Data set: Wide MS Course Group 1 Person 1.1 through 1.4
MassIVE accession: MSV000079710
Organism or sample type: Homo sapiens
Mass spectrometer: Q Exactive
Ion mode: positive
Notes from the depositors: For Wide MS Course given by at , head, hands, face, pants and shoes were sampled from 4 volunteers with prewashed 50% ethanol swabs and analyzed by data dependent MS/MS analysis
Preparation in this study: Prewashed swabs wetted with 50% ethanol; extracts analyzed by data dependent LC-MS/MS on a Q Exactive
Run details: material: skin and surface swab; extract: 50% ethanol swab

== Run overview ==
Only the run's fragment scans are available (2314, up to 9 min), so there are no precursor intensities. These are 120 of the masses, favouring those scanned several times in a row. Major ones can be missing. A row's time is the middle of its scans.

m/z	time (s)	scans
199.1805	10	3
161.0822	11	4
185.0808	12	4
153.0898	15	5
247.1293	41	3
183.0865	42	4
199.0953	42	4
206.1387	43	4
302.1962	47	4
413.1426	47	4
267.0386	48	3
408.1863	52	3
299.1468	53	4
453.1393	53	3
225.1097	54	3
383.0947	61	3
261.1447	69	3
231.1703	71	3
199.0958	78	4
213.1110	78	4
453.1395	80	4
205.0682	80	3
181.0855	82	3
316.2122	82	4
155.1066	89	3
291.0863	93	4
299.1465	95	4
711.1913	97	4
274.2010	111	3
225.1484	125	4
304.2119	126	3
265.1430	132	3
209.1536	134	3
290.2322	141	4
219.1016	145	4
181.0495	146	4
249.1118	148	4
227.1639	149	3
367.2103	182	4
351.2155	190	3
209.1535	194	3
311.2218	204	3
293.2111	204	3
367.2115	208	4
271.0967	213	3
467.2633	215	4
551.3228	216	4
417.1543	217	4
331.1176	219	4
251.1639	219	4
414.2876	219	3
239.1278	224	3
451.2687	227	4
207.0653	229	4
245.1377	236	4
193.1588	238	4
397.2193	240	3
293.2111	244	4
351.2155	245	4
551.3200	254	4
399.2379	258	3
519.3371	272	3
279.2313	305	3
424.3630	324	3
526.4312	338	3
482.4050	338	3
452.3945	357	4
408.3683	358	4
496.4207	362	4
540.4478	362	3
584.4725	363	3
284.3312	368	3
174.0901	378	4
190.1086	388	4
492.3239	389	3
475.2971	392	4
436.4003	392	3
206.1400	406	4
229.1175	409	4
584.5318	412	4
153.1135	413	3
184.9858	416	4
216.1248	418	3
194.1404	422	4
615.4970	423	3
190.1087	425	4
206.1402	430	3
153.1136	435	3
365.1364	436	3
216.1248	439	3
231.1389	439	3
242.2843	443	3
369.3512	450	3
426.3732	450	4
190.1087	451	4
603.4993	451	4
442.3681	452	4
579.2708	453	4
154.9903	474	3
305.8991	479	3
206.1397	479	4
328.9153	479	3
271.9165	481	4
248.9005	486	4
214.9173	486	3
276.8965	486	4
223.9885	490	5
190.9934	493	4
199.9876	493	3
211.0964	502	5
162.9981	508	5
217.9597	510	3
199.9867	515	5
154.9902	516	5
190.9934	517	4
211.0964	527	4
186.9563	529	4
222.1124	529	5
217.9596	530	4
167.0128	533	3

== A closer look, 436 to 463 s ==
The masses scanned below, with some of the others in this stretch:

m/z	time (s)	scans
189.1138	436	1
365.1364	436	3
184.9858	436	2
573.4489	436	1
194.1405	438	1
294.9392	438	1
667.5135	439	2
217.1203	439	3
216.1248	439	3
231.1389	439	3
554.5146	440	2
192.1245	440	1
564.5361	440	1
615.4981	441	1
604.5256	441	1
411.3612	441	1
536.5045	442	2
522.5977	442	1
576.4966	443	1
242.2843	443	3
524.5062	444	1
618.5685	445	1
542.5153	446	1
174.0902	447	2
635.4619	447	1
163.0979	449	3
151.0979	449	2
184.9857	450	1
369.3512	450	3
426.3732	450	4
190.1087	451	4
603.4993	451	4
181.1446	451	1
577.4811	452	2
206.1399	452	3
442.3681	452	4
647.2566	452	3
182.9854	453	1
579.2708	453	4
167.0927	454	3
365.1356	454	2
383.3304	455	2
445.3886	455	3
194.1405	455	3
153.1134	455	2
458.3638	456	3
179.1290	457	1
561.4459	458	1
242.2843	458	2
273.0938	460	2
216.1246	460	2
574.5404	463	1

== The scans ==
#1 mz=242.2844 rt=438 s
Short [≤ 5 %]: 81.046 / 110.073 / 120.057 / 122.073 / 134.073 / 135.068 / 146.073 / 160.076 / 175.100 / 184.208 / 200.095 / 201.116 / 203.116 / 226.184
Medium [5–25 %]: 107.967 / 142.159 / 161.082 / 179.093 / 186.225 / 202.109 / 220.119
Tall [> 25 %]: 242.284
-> Best ion formula, uncertain: C16H36N+.

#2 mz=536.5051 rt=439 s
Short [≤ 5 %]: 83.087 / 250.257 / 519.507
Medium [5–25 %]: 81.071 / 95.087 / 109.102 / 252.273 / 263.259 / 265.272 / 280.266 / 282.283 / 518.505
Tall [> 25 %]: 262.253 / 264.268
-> Best ion formula, uncertain: C34H66NO3+. Another ion of the same compound would help confirm this. (p = 0.72).
Fragment ions:
- m/z 264.268 C18H34N+
- m/z 262.253 C18H32N+
- m/z 109.102 C8H13+
- m/z 83.087 C6H11+

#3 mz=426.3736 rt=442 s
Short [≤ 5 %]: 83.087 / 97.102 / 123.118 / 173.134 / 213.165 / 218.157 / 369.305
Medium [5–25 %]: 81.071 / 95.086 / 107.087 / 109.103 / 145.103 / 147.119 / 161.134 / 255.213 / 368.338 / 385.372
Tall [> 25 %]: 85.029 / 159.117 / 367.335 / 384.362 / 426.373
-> Best ion formula, uncertain: C29H48NO+. This scan alone may not settle the call. (p = 0.70).
Fragment ions:
- m/z 426.373 C29H48NO+ precursor
- m/z 385.372 C27H47N+•
- m/z 384.362 C27H46N+ (C2H2O lost)
- m/z 367.335 C27H43+ (C2H5NO lost)
- m/z 159.117 C12H15+
- m/z 95.086 C7H11+

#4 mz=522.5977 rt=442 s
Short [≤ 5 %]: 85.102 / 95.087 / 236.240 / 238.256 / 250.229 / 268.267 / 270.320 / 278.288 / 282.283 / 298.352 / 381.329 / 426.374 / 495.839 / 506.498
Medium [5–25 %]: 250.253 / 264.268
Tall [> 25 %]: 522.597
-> Candidate ion formulas, none certain: C36H76N+, score 0.22. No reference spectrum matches.

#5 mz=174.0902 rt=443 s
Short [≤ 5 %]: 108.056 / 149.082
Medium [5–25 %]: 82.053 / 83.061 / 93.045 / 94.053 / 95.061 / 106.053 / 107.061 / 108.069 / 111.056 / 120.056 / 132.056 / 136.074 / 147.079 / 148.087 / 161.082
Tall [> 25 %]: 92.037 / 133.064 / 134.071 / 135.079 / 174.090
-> Fragments with one fitting formula: 134.071 C7H8N3+, 132.056 C7H6N3+, 120.056 C6H6N3+, 107.061 C6H7N2+. No confident formula. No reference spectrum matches.

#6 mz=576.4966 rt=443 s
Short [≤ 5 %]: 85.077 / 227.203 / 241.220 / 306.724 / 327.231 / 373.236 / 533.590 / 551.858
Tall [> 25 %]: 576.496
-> The ion is C34H67NNaO4+. Another ion of the same compound would help confirm this.

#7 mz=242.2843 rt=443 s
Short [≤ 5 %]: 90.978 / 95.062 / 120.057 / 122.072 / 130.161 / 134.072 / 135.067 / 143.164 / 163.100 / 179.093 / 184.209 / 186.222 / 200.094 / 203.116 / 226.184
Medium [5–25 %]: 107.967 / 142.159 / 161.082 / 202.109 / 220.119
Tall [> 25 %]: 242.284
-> Best ion formula, uncertain: C16H36N+.

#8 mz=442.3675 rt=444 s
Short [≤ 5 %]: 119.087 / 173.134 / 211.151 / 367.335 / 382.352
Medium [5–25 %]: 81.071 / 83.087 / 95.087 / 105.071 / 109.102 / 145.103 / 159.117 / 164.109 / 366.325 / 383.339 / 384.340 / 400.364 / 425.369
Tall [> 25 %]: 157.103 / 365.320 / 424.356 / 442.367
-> Fragments with one fitting formula: 159.117 C12H15+. No confident formula. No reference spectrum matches.

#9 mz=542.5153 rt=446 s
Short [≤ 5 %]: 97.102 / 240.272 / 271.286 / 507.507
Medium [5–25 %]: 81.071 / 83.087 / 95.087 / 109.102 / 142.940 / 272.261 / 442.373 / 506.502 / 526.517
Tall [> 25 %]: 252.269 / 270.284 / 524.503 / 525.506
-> Best ion formula, uncertain: C33H68NO4+. This spectrum alone may not be enough to confirm it. (p = 0.61).
Fragment ions:
- m/z 524.503 C33H66NO3+ (H2O lost)
- m/z 252.269 C17H34N+
- m/z 109.102 C8H13+
- m/z 97.102 C7H13+
- m/z 83.087 C6H11+

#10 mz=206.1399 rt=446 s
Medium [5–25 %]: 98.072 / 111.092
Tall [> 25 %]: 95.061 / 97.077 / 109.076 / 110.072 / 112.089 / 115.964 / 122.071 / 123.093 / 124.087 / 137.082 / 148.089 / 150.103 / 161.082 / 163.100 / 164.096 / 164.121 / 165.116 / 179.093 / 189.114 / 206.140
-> Best ion formula, uncertain: C10H16N5+. Much of the strong signal is not assigned to this ion.

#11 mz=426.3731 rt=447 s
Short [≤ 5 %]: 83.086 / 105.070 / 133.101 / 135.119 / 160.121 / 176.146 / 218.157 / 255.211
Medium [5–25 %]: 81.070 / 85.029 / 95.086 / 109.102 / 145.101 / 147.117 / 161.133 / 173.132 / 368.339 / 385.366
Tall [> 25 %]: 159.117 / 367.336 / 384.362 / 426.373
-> Best ion formula, uncertain: C29H48NO+. This scan alone may not settle the call. (p = 0.72).
Fragment ions:
- m/z 426.373 C29H48NO+ precursor
- m/z 384.362 C27H46N+ (C2H2O lost)
- m/z 367.336 C27H43+ (C2H5NO lost)
- m/z 255.211 C19H27+
- m/z 173.132 C13H17+
- m/z 161.133 C12H17+
- m/z 159.117 C12H15+
- m/z 147.117 C11H15+
- m/z 145.101 C11H13+
- m/z 133.101 C10H13+
- m/z 109.102 C8H13+
- m/z 105.070 C8H9+
- m/z 95.086 C7H11+
- m/z 83.086 C6H11+
- m/z 81.070 C6H9+

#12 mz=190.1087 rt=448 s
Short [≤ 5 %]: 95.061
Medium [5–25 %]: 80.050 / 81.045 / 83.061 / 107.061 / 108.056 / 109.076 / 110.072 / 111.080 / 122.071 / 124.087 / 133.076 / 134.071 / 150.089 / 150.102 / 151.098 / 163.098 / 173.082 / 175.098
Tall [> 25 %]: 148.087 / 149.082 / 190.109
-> The ion is C9H12N5+. (p = 0.97).
Fragment ions:
- m/z 190.109 C9H12N5+ precursor
- m/z 173.082 C9H9N4+ (NH3 lost)
- m/z 163.098 C8H11N4+ (HCN lost)
- m/z 151.098 C7H11N4+ (C2HN lost)
- m/z 150.102 C8H12N3+ (CN2 lost)
- m/z 149.082 C7H9N4+ (C2H3N lost)
- m/z 148.087 C8H10N3+ (CH2N2 lost)
- m/z 134.071 C7H8N3+ (C2H4N2 lost)
- m/z 133.076 C8H9N2+ (CH3N3 lost)
- m/z 124.087 C6H10N3+ (C3H2N2 lost)
- m/z 122.071 C6H8N3+ (C3H4N2 lost)
- m/z 110.072 C5H8N3+ (C4H4N2 lost)
- m/z 109.076 C6H9N2+ (C3H3N3 lost)
- m/z 108.056 C5H6N3+ (C4H6N2 lost)
- m/z 107.061 C6H7N2+ (C3H5N3 lost)
- m/z 95.061 C5H7N2+ (C4H5N3 lost)
- m/z 83.061 C4H7N2+
- m/z 81.045 C4H5N2+
- m/z 80.050 C5H6N+

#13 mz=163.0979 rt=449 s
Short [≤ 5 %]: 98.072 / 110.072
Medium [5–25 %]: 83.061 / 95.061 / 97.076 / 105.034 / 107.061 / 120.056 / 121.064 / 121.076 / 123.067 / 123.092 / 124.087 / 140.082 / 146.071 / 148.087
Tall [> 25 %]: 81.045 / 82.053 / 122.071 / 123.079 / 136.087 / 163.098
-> The ion is C8H11N4+. (p = 1.00).
Fragment ions:
- m/z 163.098 C8H11N4+ precursor
- m/z 146.071 C8H8N3+ (NH3 lost)
- m/z 136.087 C7H10N3+ (HCN lost)
- m/z 124.087 C6H10N3+ (C2HN lost)
- m/z 123.092 C7H11N2+ (CN2 lost)
- m/z 123.079 C6H9N3+•
- m/z 123.067 C5H7N4+ (C3H4 lost)
- m/z 122.071 C6H8N3+ (C2H3N lost)
- m/z 121.076 C7H9N2+ (CH2N2 lost)
- m/z 120.056 C6H6N3+ (C2H5N lost)
- m/z 110.072 C5H8N3+ (C3H3N lost)
- m/z 107.061 C6H7N2+ (C2H4N2 lost)
- m/z 98.072 C4H8N3+ (C4H3N lost)
- m/z 97.076 C5H9N2+ (C3H2N2 lost)
- m/z 95.061 C5H7N2+ (C3H4N2 lost)
- m/z 83.061 C4H7N2+ (C4H4N2 lost)
- m/z 81.045 C4H5N2+ (C4H6N2 lost)

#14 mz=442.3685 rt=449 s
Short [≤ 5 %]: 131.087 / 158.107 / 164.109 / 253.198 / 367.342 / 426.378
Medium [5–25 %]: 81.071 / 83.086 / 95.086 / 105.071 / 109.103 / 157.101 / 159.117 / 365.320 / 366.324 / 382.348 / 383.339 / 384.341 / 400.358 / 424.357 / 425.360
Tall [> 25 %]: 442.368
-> Neutral losses: C2H2O to 400.358, C2H4O2 to 382.348. Candidate ion formulas, none certain: C29H48NO2+, score 0.93. If right, neutral C29H47NO2, [M+H]+. Under C29H48NO2+: fragments: 424.357 C29H46NO+, 400.358 C27H46NO+, 382.348 C27H44N+, 365.320 C27H41+, 159.117 C12H15+, 157.101 C12H13+, 95.086 C7H11+, 83.086 C6H11+. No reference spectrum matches.

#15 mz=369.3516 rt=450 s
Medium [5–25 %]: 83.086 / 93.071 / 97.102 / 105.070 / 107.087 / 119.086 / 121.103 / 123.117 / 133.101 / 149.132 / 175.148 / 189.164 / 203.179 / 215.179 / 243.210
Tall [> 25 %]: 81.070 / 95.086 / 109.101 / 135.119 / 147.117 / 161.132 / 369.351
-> Tentatively 5-beta-cholestan-3-beta,6-beta-diol, CC(C)CCCC(C)C1CCC2C3CC(O)C4CC(O)CCC4(C)C3CCC12C or a related isomer (C27H48O2, [M+H-2H2O]+). (p = 0.68).
Fragment ions:
- m/z 369.351 C27H45+ precursor
- m/z 243.210 C18H27+
- m/z 215.179 C16H23+
- m/z 203.179 C15H23+
- m/z 189.164 C14H21+
- m/z 175.148 C13H19+
- m/z 161.132 C12H17+
- m/z 149.132 C11H17+
- m/z 147.117 C11H15+
- m/z 133.101 C10H13+
- m/z 123.117 C9H15+
- m/z 119.086 C9H11+
- m/z 109.101 C8H13+
- m/z 105.070 C8H9+
- m/z 97.102 C7H13+
- m/z 95.086 C7H11+
- m/z 83.086 C6H11+
- m/z 81.070 C6H9+

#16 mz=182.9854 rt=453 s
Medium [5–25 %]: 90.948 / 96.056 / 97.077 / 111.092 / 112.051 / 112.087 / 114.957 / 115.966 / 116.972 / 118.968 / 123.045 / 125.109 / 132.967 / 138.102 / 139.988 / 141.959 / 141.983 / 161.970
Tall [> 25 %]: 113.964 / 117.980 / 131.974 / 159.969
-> Likely inorganic or metal-containing ion. (p = 0.80)

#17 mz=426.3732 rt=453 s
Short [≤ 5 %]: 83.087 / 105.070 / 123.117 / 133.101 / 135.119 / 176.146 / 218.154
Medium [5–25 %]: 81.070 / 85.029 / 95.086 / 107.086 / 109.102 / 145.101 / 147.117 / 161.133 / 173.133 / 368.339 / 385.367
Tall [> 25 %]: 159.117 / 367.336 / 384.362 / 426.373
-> Best ion formula, uncertain: C29H48NO+. (p = 0.76).
Fragment ions:
- m/z 426.373 C29H48NO+ precursor
- m/z 384.362 C27H46N+ (C2H2O lost)
- m/z 367.336 C27H43+ (C2H5NO lost)
- m/z 218.154 C14H20NO+
- m/z 173.133 C13H17+
- m/z 161.133 C12H17+
- m/z 159.117 C12H15+
- m/z 147.117 C11H15+
- m/z 145.101 C11H13+
- m/z 133.101 C10H13+
- m/z 123.117 C9H15+
- m/z 109.102 C8H13+
- m/z 107.086 C8H11+
- m/z 105.070 C8H9+
- m/z 95.086 C7H11+
- m/z 81.070 C6H9+
Ranked candidates:
- 0.07 CC(=O)NC1CCC2(C)C(=CC=C3C2CCC2(C)C3CCC2C(C)CCCC(C)C)C1 as [M+H]+
- 0.04 CC(=O)NC1CC2C3CCC(C(C)CCCC(C)C)C3(C)CCC2C2(C)CCC(O)CC12O as [M+H-2H2O]+
- 0.89 something else

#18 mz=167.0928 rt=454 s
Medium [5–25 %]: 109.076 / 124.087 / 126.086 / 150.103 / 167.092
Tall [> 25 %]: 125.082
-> Likely formula C7H10N4O ([M+H]+, ion C7H11N4O+). (p = 0.95).
Fragment ions:
- m/z 167.092 C7H11N4O+ precursor
- m/z 125.082 C5H9N4+ (C2H2O lost)
- m/z 124.087 C6H10N3+ (HNCO lost)
- m/z 109.076 C6H9N2+ (CH2N2O lost)
Ranked candidates for C7H10N4O [M+H]+:
- 0.06 CC(=O)Nc1nc(C)nc(C)n1 (in silico)
- 0.05 CC(=O)Nc1nnc(C)c(C)n1 (in silico)
- 0.04 N-[6-(methylamino)pyrimidin-4-yl]acetamide, CNc1cc(NC(C)=O)ncn1
- 0.85 something else

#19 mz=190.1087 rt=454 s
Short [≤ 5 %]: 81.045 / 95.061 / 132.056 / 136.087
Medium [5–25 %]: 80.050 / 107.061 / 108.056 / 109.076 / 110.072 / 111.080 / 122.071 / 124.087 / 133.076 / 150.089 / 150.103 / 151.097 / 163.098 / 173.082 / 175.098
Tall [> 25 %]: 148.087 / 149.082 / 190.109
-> The ion is C9H12N5+. (p = 0.97).
Fragment ions:
- m/z 190.109 C9H12N5+ precursor
- m/z 173.082 C9H9N4+ (NH3 lost)
- m/z 163.098 C8H11N4+ (HCN lost)
- m/z 151.097 C7H11N4+ (C2HN lost)
- m/z 150.103 C8H12N3+ (CN2 lost)
- m/z 149.082 C7H9N4+ (C2H3N lost)
- m/z 148.087 C8H10N3+ (CH2N2 lost)
- m/z 136.087 C7H10N3+ (C2H2N2 lost)
- m/z 133.076 C8H9N2+ (CH3N3 lost)
- m/z 132.056 C7H6N3+ (C2H6N2 lost)
- m/z 124.087 C6H10N3+ (C3H2N2 lost)
- m/z 122.071 C6H8N3+ (C3H4N2 lost)
- m/z 110.072 C5H8N3+ (C4H4N2 lost)
- m/z 109.076 C6H9N2+ (C3H3N3 lost)
- m/z 108.056 C5H6N3+ (C4H6N2 lost)
- m/z 107.061 C6H7N2+ (C3H5N3 lost)
- m/z 95.061 C5H7N2+ (C4H5N3 lost)
- m/z 81.045 C4H5N2+
- m/z 80.050 C5H6N+

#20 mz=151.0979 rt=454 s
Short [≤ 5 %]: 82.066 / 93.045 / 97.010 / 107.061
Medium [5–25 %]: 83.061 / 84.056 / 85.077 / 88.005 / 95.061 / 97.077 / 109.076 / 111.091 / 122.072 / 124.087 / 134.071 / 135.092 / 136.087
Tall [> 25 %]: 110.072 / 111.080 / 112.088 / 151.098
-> The ion is C7H11N4+. (p = 0.99).
Fragment ions:
- m/z 151.098 C7H11N4+ precursor
- m/z 134.071 C7H8N3+ (NH3 lost)
- m/z 124.087 C6H10N3+ (HCN lost)
- m/z 122.072 C6H8N3+ (CH3N lost)
- m/z 112.088 C5H10N3+ (C2HN lost)
- m/z 111.091 C6H11N2+ (CN2 lost)
- m/z 110.072 C5H8N3+ (C2H3N lost)
- m/z 109.076 C6H9N2+ (CH2N2 lost)
- m/z 107.061 C6H7N2+ (CH4N2 lost)
- m/z 97.077 C5H9N2+ (C2H2N2 lost)
- m/z 95.061 C5H7N2+ (C2H4N2 lost)
- m/z 93.045 C5H5N2+ (C2H6N2 lost)
- m/z 85.077 C4H9N2+ (C3H2N2 lost)
- m/z 84.056 C3H6N3+ (C4H5N lost)
- m/z 83.061 C4H7N2+ (C3H4N2 lost)
- m/z 82.066 C5H8N+ (C2H3N3 lost)

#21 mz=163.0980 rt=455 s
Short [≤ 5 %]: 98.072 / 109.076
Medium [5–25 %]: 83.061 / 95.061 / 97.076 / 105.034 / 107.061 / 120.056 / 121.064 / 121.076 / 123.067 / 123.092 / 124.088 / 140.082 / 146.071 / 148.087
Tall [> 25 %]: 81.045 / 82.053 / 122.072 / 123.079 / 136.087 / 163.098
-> The ion is C8H11N4+. (p = 1.00).
Fragment ions:
- m/z 163.098 C8H11N4+ precursor
- m/z 146.071 C8H8N3+ (NH3 lost)
- m/z 136.087 C7H10N3+ (HCN lost)
- m/z 124.088 C6H10N3+ (C2HN lost)
- m/z 123.092 C7H11N2+ (CN2 lost)
- m/z 123.079 C6H9N3+•
- m/z 123.067 C5H7N4+ (C3H4 lost)
- m/z 122.072 C6H8N3+ (C2H3N lost)
- m/z 121.076 C7H9N2+ (CH2N2 lost)
- m/z 120.056 C6H6N3+ (C2H5N lost)
- m/z 109.076 C6H9N2+ (C2H2N2 lost)
- m/z 107.061 C6H7N2+ (C2H4N2 lost)
- m/z 98.072 C4H8N3+ (C4H3N lost)
- m/z 97.076 C5H9N2+ (C3H2N2 lost)
- m/z 95.061 C5H7N2+ (C3H4N2 lost)
- m/z 83.061 C4H7N2+ (C4H4N2 lost)
- m/z 81.045 C4H5N2+ (C4H6N2 lost)

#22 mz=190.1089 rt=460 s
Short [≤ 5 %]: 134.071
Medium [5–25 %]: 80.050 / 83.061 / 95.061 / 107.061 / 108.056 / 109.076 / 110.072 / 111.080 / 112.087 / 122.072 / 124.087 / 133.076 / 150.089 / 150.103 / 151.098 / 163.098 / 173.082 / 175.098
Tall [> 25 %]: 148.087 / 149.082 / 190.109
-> The ion is C9H12N5+. (p = 0.97).
Fragment ions:
- m/z 190.109 C9H12N5+ precursor
- m/z 173.082 C9H9N4+ (NH3 lost)
- m/z 163.098 C8H11N4+ (HCN lost)
- m/z 151.098 C7H11N4+ (C2HN lost)
- m/z 150.103 C8H12N3+ (CN2 lost)
- m/z 149.082 C7H9N4+ (C2H3N lost)
- m/z 148.087 C8H10N3+ (CH2N2 lost)
- m/z 134.071 C7H8N3+ (C2H4N2 lost)
- m/z 133.076 C8H9N2+ (CH3N3 lost)
- m/z 124.087 C6H10N3+ (C3H2N2 lost)
- m/z 122.072 C6H8N3+ (C3H4N2 lost)
- m/z 112.087 C5H10N3+ (C4H2N2 lost)
- m/z 110.072 C5H8N3+ (C4H4N2 lost)
- m/z 109.076 C6H9N2+ (C3H3N3 lost)
- m/z 108.056 C5H6N3+ (C4H6N2 lost)
- m/z 107.061 C6H7N2+ (C3H5N3 lost)
- m/z 95.061 C5H7N2+ (C4H5N3 lost)
- m/z 83.061 C4H7N2+
- m/z 80.050 C5H6N+

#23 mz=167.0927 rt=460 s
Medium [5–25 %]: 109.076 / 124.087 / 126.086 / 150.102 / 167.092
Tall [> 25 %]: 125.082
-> Likely formula C7H10N4O ([M+H]+, ion C7H11N4O+). (p = 0.95). Likely class: Organonitrogen compounds.
Fragment ions:
- m/z 167.092 C7H11N4O+ precursor
- m/z 125.082 C5H9N4+ (C2H2O lost)
- m/z 124.087 C6H10N3+ (HNCO lost)
- m/z 109.076 C6H9N2+ (CH2N2O lost)
Ranked candidates for C7H10N4O [M+H]+:
- 0.06 CC(=O)Nc1nc(C)nc(C)n1 (in silico)
- 0.05 CC(=O)Nc1nnc(C)c(C)n1 (in silico)
- 0.04 N-[6-(methylamino)pyrimidin-4-yl]acetamide, CNc1cc(NC(C)=O)ncn1
- 0.85 something else

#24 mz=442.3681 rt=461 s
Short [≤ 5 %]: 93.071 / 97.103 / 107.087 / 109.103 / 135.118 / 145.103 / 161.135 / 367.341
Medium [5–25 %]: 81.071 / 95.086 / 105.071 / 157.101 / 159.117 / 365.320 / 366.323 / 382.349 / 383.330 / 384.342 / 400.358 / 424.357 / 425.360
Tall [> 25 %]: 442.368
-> Neutral losses: H2O to 424.357, C2H2O to 400.358, C2H4O2 to 382.349. Candidate ion formulas, none certain: C29H48NO2+, score 0.96. If right, neutral C29H47NO2, [M+H]+. Under C29H48NO2+: assigned ions: 424.357 C29H46NO+, 400.358 C27H46NO+, 383.330 C27H43O+, 382.349 C27H44N+, 365.320 C27H41+, 159.117 C12H15+, 157.101 C12H13+, 95.086 C7H11+, 81.071 C6H9+. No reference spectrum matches.

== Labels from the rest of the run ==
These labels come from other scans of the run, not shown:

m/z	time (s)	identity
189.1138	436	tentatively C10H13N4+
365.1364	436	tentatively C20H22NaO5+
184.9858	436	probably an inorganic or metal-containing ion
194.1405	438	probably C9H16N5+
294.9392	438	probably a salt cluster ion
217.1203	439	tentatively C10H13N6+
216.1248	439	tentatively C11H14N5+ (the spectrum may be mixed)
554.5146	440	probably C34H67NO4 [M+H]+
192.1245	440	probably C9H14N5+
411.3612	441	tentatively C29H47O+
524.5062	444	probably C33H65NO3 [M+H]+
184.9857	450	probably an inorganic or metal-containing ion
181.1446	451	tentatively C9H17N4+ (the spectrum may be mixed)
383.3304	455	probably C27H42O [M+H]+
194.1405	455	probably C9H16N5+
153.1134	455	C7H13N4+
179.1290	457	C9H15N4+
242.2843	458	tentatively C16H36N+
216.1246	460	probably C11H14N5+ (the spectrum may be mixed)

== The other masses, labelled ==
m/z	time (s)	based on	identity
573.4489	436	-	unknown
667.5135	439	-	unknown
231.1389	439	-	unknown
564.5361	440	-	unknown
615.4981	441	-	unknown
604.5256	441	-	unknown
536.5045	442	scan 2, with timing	probably [M+H-H2O]+ of the molecule that gives 554.5146 (C34H67NO4)
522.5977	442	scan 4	unknown
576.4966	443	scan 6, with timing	probably [M+Na]+ of the molecule that gives 554.5146 (C34H67NO4)
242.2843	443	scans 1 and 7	tentatively C16H36N+
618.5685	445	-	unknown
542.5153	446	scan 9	tentatively C33H68NO4+
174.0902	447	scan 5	unknown
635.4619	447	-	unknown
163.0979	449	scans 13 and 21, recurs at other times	C8H11N4+ (perhaps background, or a peak's tail)
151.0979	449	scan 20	C7H11N4+
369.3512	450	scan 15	tentatively 5-beta-cholestan-3-beta,6-beta-diol or an isomer, C27H48O2 [M+H-2H2O]+
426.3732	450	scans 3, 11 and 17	tentatively C29H48NO+
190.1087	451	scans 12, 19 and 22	C9H12N5+
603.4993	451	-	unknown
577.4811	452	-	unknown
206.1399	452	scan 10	tentatively C10H16N5+ (the spectrum may be mixed)
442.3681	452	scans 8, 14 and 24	unknown
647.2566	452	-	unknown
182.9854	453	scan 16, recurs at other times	probably an inorganic or metal-containing ion (perhaps background, or a peak's tail)
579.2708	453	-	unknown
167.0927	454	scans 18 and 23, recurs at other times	probably C7H10N4O [M+H]+ (perhaps background, or a peak's tail)
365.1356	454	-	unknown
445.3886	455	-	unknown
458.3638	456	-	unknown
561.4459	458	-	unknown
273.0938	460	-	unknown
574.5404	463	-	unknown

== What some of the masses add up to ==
- At 440 s, 3 masses probably come from one molecule, C34H67NO4: 554.5146 [M+H]+, 576.4966 [M+Na]+ and 536.5045 [M+H-H2O]+.